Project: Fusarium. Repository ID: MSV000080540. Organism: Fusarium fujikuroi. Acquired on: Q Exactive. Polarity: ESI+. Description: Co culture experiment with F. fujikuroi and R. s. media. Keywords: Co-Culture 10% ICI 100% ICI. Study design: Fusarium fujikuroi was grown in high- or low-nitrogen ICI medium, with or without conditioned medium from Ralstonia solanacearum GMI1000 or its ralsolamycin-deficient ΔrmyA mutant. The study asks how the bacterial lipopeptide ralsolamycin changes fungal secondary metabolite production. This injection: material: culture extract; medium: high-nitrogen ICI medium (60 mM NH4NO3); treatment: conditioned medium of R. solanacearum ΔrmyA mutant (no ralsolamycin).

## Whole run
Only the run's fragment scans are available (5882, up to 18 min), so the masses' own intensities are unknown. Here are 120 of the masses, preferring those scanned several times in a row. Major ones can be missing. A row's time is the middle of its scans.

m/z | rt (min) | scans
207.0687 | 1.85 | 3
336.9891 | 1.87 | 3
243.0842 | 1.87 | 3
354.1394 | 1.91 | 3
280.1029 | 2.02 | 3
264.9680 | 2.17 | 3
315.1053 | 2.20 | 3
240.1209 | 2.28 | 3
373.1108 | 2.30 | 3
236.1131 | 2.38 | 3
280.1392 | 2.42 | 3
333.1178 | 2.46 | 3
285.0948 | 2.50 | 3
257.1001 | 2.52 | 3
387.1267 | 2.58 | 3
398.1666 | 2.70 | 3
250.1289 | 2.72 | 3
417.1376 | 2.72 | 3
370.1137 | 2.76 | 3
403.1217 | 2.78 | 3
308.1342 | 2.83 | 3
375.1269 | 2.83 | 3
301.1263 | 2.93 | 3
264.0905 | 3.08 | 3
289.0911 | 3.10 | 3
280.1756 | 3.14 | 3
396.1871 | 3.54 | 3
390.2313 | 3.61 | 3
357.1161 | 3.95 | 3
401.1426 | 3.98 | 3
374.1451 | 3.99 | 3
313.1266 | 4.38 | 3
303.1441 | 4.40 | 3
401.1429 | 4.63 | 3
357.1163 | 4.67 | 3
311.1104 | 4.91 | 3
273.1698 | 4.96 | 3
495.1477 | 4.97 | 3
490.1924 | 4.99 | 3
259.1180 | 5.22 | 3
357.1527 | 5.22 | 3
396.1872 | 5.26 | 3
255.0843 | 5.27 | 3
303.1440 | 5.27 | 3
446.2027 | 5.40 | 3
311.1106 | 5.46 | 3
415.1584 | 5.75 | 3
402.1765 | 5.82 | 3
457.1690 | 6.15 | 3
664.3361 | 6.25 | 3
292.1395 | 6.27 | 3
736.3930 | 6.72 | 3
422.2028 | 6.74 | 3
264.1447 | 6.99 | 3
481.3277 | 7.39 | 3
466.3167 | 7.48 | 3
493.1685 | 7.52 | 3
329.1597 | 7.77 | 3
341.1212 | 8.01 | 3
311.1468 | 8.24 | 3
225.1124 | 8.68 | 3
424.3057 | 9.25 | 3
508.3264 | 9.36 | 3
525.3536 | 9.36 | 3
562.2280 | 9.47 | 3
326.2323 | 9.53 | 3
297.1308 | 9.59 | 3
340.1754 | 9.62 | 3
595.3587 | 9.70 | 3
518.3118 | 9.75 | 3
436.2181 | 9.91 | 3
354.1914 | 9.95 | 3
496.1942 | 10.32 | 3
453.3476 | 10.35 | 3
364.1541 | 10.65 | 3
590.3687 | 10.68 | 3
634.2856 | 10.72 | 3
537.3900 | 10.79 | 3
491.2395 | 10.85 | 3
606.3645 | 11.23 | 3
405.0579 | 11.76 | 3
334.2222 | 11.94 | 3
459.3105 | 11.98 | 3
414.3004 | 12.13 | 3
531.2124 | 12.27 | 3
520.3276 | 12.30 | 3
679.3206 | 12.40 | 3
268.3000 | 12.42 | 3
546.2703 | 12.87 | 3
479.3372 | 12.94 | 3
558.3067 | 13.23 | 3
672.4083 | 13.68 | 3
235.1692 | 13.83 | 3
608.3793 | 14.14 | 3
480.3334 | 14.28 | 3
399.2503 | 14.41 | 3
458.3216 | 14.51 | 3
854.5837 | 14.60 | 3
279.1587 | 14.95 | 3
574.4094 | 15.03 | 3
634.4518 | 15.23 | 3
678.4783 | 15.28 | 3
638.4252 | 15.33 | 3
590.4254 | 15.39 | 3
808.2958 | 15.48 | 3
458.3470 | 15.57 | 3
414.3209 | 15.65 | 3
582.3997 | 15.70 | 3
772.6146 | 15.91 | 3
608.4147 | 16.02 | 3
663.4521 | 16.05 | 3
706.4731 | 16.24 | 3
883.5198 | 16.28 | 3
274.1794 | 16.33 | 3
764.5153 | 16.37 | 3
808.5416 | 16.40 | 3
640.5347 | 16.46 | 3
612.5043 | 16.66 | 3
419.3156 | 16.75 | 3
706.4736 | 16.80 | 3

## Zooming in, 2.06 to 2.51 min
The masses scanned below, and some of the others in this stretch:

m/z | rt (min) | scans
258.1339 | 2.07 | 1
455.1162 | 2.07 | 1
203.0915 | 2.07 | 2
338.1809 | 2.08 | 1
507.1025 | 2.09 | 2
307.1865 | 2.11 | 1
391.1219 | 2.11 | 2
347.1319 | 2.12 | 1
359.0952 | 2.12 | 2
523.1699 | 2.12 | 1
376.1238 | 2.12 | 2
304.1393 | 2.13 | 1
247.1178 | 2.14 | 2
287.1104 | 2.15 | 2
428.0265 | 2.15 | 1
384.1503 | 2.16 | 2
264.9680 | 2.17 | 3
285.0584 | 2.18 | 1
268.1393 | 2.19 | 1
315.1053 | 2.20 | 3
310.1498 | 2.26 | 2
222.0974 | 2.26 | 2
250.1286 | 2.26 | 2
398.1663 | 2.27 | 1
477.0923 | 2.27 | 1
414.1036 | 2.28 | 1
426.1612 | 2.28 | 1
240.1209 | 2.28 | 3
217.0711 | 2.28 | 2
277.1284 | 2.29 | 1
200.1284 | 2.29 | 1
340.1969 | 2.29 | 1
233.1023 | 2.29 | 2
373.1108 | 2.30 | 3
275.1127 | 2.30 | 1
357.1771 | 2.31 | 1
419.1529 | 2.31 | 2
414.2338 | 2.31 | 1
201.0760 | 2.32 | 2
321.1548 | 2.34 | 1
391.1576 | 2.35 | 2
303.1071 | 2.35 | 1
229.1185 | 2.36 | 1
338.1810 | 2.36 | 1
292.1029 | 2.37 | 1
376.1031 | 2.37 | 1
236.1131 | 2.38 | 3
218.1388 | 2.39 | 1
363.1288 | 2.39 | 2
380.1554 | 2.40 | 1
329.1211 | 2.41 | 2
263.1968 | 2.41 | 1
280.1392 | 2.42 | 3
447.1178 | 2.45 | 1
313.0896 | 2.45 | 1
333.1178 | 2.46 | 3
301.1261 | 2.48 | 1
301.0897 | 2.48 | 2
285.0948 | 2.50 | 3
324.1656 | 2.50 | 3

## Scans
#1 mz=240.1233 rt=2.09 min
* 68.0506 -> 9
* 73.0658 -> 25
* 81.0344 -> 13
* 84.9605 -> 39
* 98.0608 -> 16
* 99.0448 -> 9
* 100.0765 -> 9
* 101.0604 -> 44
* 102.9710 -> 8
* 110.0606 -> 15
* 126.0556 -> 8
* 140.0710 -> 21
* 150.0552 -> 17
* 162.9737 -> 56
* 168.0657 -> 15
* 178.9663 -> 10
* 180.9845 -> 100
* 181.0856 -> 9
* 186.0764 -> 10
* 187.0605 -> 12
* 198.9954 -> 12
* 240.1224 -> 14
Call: Low-mass fragments fit 101.0604 C5H9O2+, 100.0765 C5H10NO+, 99.0448 C5H7O2+, 98.0608 C5H8NO+, 81.0344 C5H5O+, 73.0658 C4H9O+, 68.0506 C4H6N+.

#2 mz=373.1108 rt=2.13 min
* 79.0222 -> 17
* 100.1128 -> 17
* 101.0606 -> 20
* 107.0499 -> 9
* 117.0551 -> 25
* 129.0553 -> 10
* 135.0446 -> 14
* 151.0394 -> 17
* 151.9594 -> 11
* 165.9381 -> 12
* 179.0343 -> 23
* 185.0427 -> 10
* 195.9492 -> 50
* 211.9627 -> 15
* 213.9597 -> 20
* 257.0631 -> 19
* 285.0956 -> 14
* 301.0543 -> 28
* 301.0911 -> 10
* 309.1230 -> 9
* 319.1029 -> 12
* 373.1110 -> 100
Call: Best ion formula, uncertain: C14H22NaO10+. (p = 0.52).
Fragment ions: 373.1110 = C14H22NaO10+ precursor; 301.0543 = C10H14NaO9+ (loss of C4H8O); 285.0956 = C11H18NaO7+ (loss of C3H4O3); 257.0631 = C9H14NaO7+; 185.0427 = C6H10NaO5+; 179.0343 = C9H7O4+; 151.0394 = C8H7O3+; 135.0446 = C8H7O2+; 129.0553 = C6H9O3+; 117.0551 = C5H9O3+; 107.0499 = C7H7O+; 101.0606 = C5H9O2+

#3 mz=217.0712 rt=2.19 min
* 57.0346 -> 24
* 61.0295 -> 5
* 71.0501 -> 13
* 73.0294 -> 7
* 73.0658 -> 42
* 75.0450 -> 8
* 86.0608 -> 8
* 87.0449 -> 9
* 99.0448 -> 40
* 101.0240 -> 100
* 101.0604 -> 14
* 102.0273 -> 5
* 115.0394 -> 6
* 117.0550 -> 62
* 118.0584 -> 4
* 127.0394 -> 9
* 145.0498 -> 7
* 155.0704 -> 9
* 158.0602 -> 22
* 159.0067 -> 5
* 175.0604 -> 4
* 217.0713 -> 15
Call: Likely formula C9H12O6 ([M+H]+, ion C9H13O6+). (p = 0.80).
Fragment ions: 217.0713 = C9H13O6+ precursor; 175.0604 = C7H11O5+ (loss of C2H2O); 155.0704 = C8H11O3+ (loss of CH2O3); 145.0498 = C6H9O4+ (loss of C3H4O2); 127.0394 = C6H7O3+ (loss of C3H6O3); 117.0550 = C5H9O3+; 115.0394 = C5H7O3+; 101.0604 = C5H9O2+; 101.0240 = C4H5O3+; 99.0448 = C5H7O2+; 87.0449 = C4H7O2+; 75.0450 = C3H7O2+; 73.0658 = C4H9O+; 73.0294 = C3H5O2+; 71.0501 = C4H7O+; 61.0295 = C2H5O2+; 57.0346 = C3H5O+

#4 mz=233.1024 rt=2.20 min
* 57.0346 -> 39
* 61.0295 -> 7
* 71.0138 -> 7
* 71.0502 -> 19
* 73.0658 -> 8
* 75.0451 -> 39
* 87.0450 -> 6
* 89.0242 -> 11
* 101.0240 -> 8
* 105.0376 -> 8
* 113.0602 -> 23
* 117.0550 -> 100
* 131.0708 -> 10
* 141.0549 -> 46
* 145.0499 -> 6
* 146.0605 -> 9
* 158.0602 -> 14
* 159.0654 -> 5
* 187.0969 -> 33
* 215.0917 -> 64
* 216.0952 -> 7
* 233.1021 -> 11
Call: Best ion formula, uncertain: C10H17O6+. (p = 0.72).
Fragment ions: 233.1021 = C10H17O6+ precursor; 215.0917 = C10H15O5+ (loss of H2O); 187.0969 = C9H15O4+ (loss of CH2O2); 145.0499 = C6H9O4+ (loss of C4H8O2); 141.0549 = C7H9O3+ (loss of C3H8O3); 131.0708 = C6H11O3+; 117.0550 = C5H9O3+; 113.0602 = C6H9O2+; 101.0240 = C4H5O3+; 89.0242 = C3H5O3+; 87.0450 = C4H7O2+; 75.0451 = C3H7O2+; 73.0658 = C4H9O+; 71.0502 = C4H7O+; 71.0138 = C3H3O2+; 61.0295 = C2H5O2+; 57.0346 = C3H5O+

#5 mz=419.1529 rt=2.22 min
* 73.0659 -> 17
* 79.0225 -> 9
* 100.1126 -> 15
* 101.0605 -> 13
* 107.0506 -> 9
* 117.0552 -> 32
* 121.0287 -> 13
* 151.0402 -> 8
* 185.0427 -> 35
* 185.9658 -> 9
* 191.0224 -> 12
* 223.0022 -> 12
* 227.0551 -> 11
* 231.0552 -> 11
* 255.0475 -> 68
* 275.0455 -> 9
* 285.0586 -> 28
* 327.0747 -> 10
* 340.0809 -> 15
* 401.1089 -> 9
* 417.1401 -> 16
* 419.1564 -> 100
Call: Low-mass fragments fit 117.0552 C5H9O3+, 107.0506 C7H7O+, 101.0605 C5H9O2+, 100.1126 C6H14N+, 73.0659 C4H9O+.

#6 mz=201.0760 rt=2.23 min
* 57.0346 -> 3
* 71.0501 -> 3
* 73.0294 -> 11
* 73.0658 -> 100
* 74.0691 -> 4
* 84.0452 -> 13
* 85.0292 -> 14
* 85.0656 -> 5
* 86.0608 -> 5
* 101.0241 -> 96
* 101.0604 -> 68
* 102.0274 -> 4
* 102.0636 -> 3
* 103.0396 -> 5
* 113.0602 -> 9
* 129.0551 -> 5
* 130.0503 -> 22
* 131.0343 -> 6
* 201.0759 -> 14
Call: Best ion formula, uncertain: C9H13O5+. Possibly formed in the source. (p = 0.86).
Fragment ions: 201.0759 = C9H13O5+ precursor; 131.0343 = C5H7O4+ (loss of C4H6O); 129.0551 = C6H9O3+ (loss of C3H4O2); 113.0602 = C6H9O2+ (loss of C3H4O3); 103.0396 = C4H7O3+ (loss of C5H6O2); 101.0604 = C5H9O2+; 101.0241 = C4H5O3+; 85.0656 = C5H9O+; 85.0292 = C4H5O2+; 73.0658 = C4H9O+; 73.0294 = C3H5O2+

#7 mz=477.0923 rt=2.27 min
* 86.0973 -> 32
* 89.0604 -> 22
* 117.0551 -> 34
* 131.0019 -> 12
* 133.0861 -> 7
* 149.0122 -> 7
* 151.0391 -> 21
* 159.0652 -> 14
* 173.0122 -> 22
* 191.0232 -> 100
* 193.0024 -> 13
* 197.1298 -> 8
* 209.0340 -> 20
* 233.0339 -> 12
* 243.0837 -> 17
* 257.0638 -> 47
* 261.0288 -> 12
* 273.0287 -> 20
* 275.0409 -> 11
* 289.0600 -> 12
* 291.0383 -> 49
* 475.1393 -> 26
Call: Low-mass fragments fit 117.0551 C5H9O3+, 89.0604 C4H9O2+, 86.0973 C5H12N+. Often a marker: 89.0604 (polyethylene glycol unit), 86.0973 (leucine or isoleucine immonium); isomers are possible.

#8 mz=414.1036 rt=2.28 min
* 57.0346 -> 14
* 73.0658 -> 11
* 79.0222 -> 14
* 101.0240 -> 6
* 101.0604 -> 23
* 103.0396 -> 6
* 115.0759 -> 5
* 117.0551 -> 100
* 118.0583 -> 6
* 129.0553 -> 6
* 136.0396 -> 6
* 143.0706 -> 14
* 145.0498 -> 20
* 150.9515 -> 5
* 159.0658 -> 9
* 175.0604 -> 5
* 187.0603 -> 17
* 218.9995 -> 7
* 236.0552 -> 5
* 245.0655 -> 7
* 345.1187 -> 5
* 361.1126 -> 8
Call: Tentative formulas, best first: C17H20NO11+, score 0.68; C14H24NO11S+, score 0.10. Assuming C17H20NO11+: fragments: 245.0655 C10H13O7+, 236.0552 C11H10NO5+, 187.0603 C8H11O5+, 175.0604 C7H11O5+, 159.0658 C7H11O4+, 145.0498 C6H9O4+, 129.0553 C6H9O3+, 117.0551 C5H9O3+, 115.0759 C6H11O2+, 103.0396 C4H7O3+, 101.0604 C5H9O2+, 101.0240 C4H5O3+, 73.0658 C4H9O+, 57.0346 C3H5O+.

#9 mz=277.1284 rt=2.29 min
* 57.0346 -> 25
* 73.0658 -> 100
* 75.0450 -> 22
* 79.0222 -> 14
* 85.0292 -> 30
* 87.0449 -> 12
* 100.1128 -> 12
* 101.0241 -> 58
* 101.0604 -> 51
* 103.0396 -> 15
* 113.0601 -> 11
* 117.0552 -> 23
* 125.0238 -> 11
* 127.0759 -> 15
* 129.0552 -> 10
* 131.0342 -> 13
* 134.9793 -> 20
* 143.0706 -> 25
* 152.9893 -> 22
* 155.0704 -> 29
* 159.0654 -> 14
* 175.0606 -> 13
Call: Best ion formula, uncertain: C12H21O7+. (p = 0.86).
Fragment ions: 175.0606 = C7H11O5+; 159.0654 = C7H11O4+; 155.0704 = C8H11O3+; 131.0342 = C5H7O4+; 129.0552 = C6H9O3+; 127.0759 = C7H11O2+; 125.0238 = C6H5O3+; 117.0552 = C5H9O3+; 113.0601 = C6H9O2+; 103.0396 = C4H7O3+; 101.0604 = C5H9O2+; 101.0241 = C4H5O3+; 87.0449 = C4H7O2+; 85.0292 = C4H5O2+; 75.0450 = C3H7O2+; 73.0658 = C4H9O+; 57.0346 = C3H5O+
Ranked candidates for C12H20O7 [M+H]+: CC1(C)OCC(C2OC3OC(C)(C)OC3C2(O)O)O1, p=0.19; COC(=O)C1(C(C)=O)COC(C)(OC)C(C)(OC)O1, p=0.06; bkas#12, CC(CC(=O)CC(=O)O)OC1OC(C)C(O)CC1O, p=0.03; none of these, p=0.72

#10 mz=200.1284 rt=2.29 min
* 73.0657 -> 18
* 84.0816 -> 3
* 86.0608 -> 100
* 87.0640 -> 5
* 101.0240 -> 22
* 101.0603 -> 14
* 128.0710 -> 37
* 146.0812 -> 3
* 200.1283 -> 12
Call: Best ion formula, uncertain: C10H18NO3+. (p = 0.65).
Fragment ions: 200.1283 = C10H18NO3+ precursor; 128.0710 = C6H10NO2+ (loss of C4H8O); 101.0603 = C5H9O2+ (loss of C5H9NO); 101.0240 = C4H5O3+ (loss of C6H13N); 86.0608 = C4H8NO+; 73.0657 = C4H9O+

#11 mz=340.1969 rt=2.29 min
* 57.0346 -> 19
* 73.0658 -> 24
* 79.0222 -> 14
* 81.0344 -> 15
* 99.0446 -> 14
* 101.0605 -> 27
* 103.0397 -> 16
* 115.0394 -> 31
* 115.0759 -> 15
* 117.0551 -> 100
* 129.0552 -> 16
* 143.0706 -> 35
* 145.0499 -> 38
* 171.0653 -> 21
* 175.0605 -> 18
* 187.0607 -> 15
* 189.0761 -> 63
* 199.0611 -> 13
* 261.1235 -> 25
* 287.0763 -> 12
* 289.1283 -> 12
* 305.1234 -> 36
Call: Low-mass fragments fit 117.0551 C5H9O3+, 115.0394 C5H7O3+, 103.0397 C4H7O3+, 101.0605 C5H9O2+, 81.0344 C5H5O+, 73.0658 C4H9O+, 57.0346 C3H5O+.

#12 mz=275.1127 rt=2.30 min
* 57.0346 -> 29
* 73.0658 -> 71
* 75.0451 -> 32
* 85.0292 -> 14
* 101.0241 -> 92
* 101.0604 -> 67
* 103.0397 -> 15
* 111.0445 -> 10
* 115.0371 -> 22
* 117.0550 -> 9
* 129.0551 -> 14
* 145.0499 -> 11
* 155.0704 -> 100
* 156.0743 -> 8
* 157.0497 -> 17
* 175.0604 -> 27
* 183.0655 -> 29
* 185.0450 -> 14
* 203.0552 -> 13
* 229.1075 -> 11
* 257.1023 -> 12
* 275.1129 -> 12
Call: Ion formula C12H19O7+; adduct and structure open. (p = 0.92).
Fragment ions: 275.1129 = C12H19O7+ precursor; 257.1023 = C12H17O6+ (loss of H2O); 229.1075 = C11H17O5+ (loss of CH2O2); 203.0552 = C8H11O6+ (loss of C4H8O); 185.0450 = C8H9O5+ (loss of C4H10O2); 183.0655 = C9H11O4+ (loss of C3H8O3); 175.0604 = C7H11O5+; 157.0497 = C7H9O4+; 155.0704 = C8H11O3+; 145.0499 = C6H9O4+; 129.0551 = C6H9O3+; 117.0550 = C5H9O3+; 111.0445 = C6H7O2+; 103.0397 = C4H7O3+; 101.0604 = C5H9O2+; 101.0241 = C4H5O3+; 85.0292 = C4H5O2+; 75.0451 = C3H7O2+; 73.0658 = C4H9O+; 57.0346 = C3H5O+

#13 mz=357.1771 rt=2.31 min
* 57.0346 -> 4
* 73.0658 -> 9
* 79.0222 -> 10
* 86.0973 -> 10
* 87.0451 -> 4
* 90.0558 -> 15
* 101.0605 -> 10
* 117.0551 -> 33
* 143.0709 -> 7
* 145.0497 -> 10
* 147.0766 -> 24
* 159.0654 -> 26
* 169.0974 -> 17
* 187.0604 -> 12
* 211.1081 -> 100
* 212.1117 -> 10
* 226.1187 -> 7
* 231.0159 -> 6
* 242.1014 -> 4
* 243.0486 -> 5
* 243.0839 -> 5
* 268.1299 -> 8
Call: Low-mass fragments fit 147.0766 C5H11N2O3+, 117.0551 C5H9O3+, 101.0605 C5H9O2+, 90.0558 C3H8NO2+, 86.0973 C5H12N+, 73.0658 C4H9O+. Tentative formulas, best first: C15H25N4O6+, score 0.10.

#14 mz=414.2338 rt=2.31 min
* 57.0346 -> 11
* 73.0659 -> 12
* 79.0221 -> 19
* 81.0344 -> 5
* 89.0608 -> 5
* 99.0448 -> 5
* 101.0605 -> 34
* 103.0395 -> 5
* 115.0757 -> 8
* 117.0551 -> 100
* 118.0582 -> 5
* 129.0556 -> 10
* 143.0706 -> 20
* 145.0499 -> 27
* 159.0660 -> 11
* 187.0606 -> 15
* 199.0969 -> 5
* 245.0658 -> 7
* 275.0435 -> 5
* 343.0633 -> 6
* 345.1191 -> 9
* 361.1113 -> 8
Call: Best ion formula, uncertain: C17H36NO10+. (p = 0.72).
Fragment ions: 199.0969 = C10H15O4+; 187.0606 = C8H11O5+; 159.0660 = C7H11O4+; 145.0499 = C6H9O4+; 129.0556 = C6H9O3+; 117.0551 = C5H9O3+; 115.0757 = C6H11O2+; 103.0395 = C4H7O3+; 101.0605 = C5H9O2+; 99.0448 = C5H7O2+; 89.0608 = C4H9O2+; 81.0344 = C5H5O+; 73.0659 = C4H9O+; 57.0346 = C3H5O+

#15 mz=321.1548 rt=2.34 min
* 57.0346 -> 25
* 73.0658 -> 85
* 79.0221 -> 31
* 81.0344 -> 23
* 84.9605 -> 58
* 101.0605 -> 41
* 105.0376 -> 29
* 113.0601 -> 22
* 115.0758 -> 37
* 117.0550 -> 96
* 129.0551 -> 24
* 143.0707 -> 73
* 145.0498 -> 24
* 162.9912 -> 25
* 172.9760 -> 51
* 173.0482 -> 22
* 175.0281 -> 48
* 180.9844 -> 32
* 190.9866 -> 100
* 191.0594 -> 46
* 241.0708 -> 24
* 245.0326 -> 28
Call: Low-mass fragments fit 117.0550 C5H9O3+, 101.0605 C5H9O2+, 81.0344 C5H5O+, 73.0658 C4H9O+, 57.0346 C3H5O+.

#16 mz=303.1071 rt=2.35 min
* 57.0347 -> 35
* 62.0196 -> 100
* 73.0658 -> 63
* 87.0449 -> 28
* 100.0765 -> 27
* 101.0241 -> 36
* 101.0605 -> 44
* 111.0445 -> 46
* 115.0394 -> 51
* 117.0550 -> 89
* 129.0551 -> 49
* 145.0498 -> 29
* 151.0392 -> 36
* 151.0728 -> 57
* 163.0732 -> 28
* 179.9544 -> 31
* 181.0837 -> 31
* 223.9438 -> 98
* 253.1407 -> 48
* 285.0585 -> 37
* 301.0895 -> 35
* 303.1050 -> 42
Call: Low-mass fragments fit 117.0550 C5H9O3+, 115.0394 C5H7O3+, 101.0605 C5H9O2+, 101.0241 C4H5O3+, 100.0765 C5H10NO+, 87.0449 C4H7O2+, 73.0658 C4H9O+, 57.0347 C3H5O+.

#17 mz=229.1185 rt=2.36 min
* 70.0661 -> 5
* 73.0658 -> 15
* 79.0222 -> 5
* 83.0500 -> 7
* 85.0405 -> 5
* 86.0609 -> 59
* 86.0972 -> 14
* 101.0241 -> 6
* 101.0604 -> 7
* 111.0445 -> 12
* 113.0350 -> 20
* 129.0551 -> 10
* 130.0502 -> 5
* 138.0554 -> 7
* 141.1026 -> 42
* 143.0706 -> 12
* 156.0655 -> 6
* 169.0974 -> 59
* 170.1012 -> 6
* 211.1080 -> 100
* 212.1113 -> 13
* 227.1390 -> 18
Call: Likely formula C10H16N2O4 ([M+H]+, ion C10H17N2O4+). (p = 0.98).
Fragment ions: 211.1080 = C10H15N2O3+ (loss of H2O); 169.0974 = C8H13N2O2+ (loss of C2H4O2); 156.0655 = C7H10NO3+ (loss of C3H7NO); 141.1026 = C7H13N2O+ (loss of C3H4O3); 138.0554 = C7H8NO2+ (loss of C3H9NO2); 130.0502 = C5H8NO3+ (loss of C5H9NO); 129.0551 = C6H9O3+; 113.0350 = C4H5N2O2+; 111.0445 = C6H7O2+; 101.0604 = C5H9O2+; 101.0241 = C4H5O3+; 86.0972 = C5H12N+; 86.0609 = C4H8NO+; 85.0405 = C3H5N2O+; 83.0500 = C5H7O+; 73.0658 = C4H9O+; 70.0661 = C4H8N+

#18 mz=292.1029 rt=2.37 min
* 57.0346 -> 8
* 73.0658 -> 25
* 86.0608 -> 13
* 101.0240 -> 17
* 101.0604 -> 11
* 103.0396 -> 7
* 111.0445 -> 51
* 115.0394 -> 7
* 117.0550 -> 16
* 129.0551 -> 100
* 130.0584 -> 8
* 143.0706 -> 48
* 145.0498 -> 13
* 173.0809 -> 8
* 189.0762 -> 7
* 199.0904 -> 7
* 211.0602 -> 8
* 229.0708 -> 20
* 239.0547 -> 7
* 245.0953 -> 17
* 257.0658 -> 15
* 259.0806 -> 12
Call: Mass differences fit H2O + NH3 to 257.0658. Tentative formulas, best first: C11H18NO8+, score 0.87. Assuming C11H18NO8+: fragments: 257.0658 C11H13O7+, 239.0547 C11H11O6+, 229.0708 C10H13O6+, 211.0602 C10H11O5+, 189.0762 C8H13O5+, 173.0809 C8H13O4+, 145.0498 C6H9O4+, 129.0551 C6H9O3+, 117.0550 C5H9O3+, 115.0394 C5H7O3+, 111.0445 C6H7O2+, 103.0396 C4H7O3+, 101.0604 C5H9O2+, 101.0240 C4H5O3+, 86.0608 C4H8NO+, 73.0658 C4H9O+, 57.0346 C3H5O+.

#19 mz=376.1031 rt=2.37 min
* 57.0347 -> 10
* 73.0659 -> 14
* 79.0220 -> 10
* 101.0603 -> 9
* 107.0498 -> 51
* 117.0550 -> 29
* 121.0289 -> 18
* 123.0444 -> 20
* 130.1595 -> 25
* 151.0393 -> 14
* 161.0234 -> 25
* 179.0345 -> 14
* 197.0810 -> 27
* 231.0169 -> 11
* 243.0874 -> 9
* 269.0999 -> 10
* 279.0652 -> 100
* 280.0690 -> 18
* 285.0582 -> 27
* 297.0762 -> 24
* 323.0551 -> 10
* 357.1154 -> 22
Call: Best ion formula, uncertain: C18H18NO8+. (p = 0.54).
Fragment ions: 323.0551 = C18H11O6+ (loss of 2 H2O + NH3); 297.0762 = C17H13O5+ (loss of CH5NO3); 279.0652 = C17H11O4+; 197.0810 = C10H13O4+; 179.0345 = C9H7O4+; 161.0234 = C9H5O3+; 151.0393 = C8H7O3+; 123.0444 = C7H7O2+; 121.0289 = C7H5O2+; 117.0550 = C5H9O3+; 107.0498 = C7H7O+; 101.0603 = C5H9O2+; 73.0659 = C4H9O+; 57.0347 = C3H5O+

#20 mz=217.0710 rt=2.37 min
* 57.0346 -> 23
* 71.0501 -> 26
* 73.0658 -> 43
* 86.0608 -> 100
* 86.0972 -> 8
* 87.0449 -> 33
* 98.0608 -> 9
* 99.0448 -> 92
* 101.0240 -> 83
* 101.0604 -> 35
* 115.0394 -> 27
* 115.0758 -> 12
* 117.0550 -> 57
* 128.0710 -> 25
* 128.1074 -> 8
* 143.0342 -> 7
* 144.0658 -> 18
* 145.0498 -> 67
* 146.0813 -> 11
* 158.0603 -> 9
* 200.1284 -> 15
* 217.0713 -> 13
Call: Likely formula C9H12O6 ([M+H]+, ion C9H13O6+). (p = 0.79).
Fragment ions: 217.0713 = C9H13O6+ precursor; 145.0498 = C6H9O4+ (loss of C3H4O2); 143.0342 = C6H7O4+ (loss of C3H6O2); 117.0550 = C5H9O3+; 115.0758 = C6H11O2+; 115.0394 = C5H7O3+; 101.0604 = C5H9O2+; 101.0240 = C4H5O3+; 99.0448 = C5H7O2+; 87.0449 = C4H7O2+; 73.0658 = C4H9O+; 71.0501 = C4H7O+; 57.0346 = C3H5O+

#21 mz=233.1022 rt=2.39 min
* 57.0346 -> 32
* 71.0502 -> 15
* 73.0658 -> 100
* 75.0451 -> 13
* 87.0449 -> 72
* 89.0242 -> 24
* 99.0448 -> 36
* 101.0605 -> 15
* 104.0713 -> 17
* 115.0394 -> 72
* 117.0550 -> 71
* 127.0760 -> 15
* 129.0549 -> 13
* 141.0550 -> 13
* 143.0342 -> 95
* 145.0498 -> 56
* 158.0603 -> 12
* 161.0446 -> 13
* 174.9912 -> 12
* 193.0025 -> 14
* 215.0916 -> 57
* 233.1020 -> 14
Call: The ion at 117.0550 would be the monomer if this is a proton-bound dimer. Mass differences fit H2O to 215.0916, C5H8O4 to 101.0605, C6H10O4 to 87.0449, C6H10O5 to 71.0502. Low-mass fragments fit 117.0550 C5H9O3+, 115.0394 C5H7O3+, 104.0713 C4H10NO2+, 101.0605 C5H9O2+, 99.0448 C5H7O2+, 89.0242 C3H5O3+, 87.0449 C4H7O2+, 75.0451 C3H7O2+, 73.0658 C4H9O+, 71.0502 C4H7O+, 57.0346 C3H5O+.

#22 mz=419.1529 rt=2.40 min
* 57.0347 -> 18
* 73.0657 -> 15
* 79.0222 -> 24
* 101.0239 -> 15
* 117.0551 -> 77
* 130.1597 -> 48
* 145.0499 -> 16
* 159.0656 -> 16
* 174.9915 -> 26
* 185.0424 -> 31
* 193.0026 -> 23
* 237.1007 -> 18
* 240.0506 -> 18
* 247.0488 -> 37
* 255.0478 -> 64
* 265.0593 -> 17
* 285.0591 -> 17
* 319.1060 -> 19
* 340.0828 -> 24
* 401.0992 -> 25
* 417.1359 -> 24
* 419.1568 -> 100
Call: Best ion formula, uncertain: C16H28NaO11+. Another ion of the same compound would help confirm this.

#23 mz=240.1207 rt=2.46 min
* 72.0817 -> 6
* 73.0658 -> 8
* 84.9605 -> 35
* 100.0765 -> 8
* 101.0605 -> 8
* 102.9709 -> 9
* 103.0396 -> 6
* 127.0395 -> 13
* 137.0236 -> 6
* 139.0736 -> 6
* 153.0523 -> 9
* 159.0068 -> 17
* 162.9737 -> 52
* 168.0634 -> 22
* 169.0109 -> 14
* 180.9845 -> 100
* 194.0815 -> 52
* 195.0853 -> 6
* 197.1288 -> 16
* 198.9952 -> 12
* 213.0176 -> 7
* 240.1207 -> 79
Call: Ion formula C10H19NNaO4+; adduct and structure open. Another ion of the same compound would help confirm this. Some main peaks are unassigned, so the spectrum may be mixed.

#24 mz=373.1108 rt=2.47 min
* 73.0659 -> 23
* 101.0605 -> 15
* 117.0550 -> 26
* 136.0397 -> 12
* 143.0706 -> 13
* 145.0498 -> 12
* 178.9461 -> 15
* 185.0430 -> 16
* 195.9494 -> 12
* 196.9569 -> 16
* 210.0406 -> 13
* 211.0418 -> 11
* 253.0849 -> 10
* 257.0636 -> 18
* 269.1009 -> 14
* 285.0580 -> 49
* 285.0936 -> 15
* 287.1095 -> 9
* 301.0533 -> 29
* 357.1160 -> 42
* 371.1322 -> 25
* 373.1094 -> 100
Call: Low-mass fragments fit 117.0550 C5H9O3+, 101.0605 C5H9O2+, 73.0659 C4H9O+.

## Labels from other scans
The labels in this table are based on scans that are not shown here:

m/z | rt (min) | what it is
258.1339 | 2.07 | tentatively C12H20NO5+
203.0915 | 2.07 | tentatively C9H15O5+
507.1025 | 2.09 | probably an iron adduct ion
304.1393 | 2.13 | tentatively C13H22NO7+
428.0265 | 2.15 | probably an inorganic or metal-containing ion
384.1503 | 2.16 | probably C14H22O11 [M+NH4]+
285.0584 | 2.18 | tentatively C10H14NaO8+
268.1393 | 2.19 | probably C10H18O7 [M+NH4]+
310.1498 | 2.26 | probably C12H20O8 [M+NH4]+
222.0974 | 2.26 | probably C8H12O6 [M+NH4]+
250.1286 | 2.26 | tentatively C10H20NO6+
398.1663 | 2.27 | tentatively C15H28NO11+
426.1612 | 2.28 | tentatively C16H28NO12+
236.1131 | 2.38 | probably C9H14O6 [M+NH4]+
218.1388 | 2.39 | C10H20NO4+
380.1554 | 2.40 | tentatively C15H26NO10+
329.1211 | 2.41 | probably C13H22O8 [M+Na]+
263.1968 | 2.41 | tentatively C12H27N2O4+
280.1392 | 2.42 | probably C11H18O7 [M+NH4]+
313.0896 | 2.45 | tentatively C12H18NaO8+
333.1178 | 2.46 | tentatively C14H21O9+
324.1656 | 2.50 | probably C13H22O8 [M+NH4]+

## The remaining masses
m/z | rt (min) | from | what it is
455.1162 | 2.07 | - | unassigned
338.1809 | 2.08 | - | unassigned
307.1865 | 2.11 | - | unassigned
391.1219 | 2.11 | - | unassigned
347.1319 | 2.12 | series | likely a PEG-type polymer or detergent, in a series with steps of C2H4O
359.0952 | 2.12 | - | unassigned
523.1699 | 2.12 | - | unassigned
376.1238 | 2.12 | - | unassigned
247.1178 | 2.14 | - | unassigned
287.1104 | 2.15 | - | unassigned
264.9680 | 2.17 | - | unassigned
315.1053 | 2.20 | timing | probably [M+Na]+ of the molecule that gives 310.1498 (C12H20O8)
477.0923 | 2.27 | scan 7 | unassigned
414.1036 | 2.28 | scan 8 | unassigned
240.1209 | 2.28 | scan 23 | probably C10H19NNaO4+ (the spectrum may be mixed)
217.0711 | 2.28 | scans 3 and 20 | probably C9H12O6 [M+H]+
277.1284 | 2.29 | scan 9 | tentatively C12H21O7+
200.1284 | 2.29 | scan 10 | tentatively C10H18NO3+
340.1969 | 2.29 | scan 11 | unassigned
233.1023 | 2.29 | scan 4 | tentatively C10H17O6+
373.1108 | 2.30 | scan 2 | tentatively C14H22NaO10+, in a PEG-type series, so probably a contaminant
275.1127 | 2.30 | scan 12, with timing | probably [M+H-H2O]+ of the molecule that gives 310.1498 (C12H20O8)
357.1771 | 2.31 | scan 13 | unassigned
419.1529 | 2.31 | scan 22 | tentatively C16H28NaO11+
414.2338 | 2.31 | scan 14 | tentatively C17H36NO10+
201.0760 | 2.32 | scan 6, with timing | probably [M+H-H2O]+ of the molecule that gives 236.1131 (C9H14O6)
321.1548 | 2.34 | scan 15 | unassigned
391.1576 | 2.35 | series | likely a PEG-type polymer or detergent, in a series with steps of C2H4O
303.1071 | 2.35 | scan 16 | unassigned
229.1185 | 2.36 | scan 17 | probably C10H16N2O4 [M+H]+
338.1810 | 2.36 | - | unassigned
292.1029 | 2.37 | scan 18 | unassigned
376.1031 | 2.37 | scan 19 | tentatively C18H18NO8+
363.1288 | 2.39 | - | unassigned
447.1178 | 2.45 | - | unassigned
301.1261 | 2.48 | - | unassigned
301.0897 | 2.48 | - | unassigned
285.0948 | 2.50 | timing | probably [M+Na]+ of the molecule that gives 280.1392 (C11H18O7)

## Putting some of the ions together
- At 2.26 min, 3 masses probably come from one molecule, C12H20O8: 310.1498 [M+NH4]+, 315.1053 [M+Na]+ and 275.1127 [M+H-H2O]+.
- At 2.38 min, 2 masses probably come from one molecule, C9H14O6: 236.1131 [M+NH4]+ and 201.0760 [M+H-H2O]+.
- At 2.42 min, 2 masses probably come from one molecule, C11H18O7: 280.1392 [M+NH4]+ and 285.0948 [M+Na]+.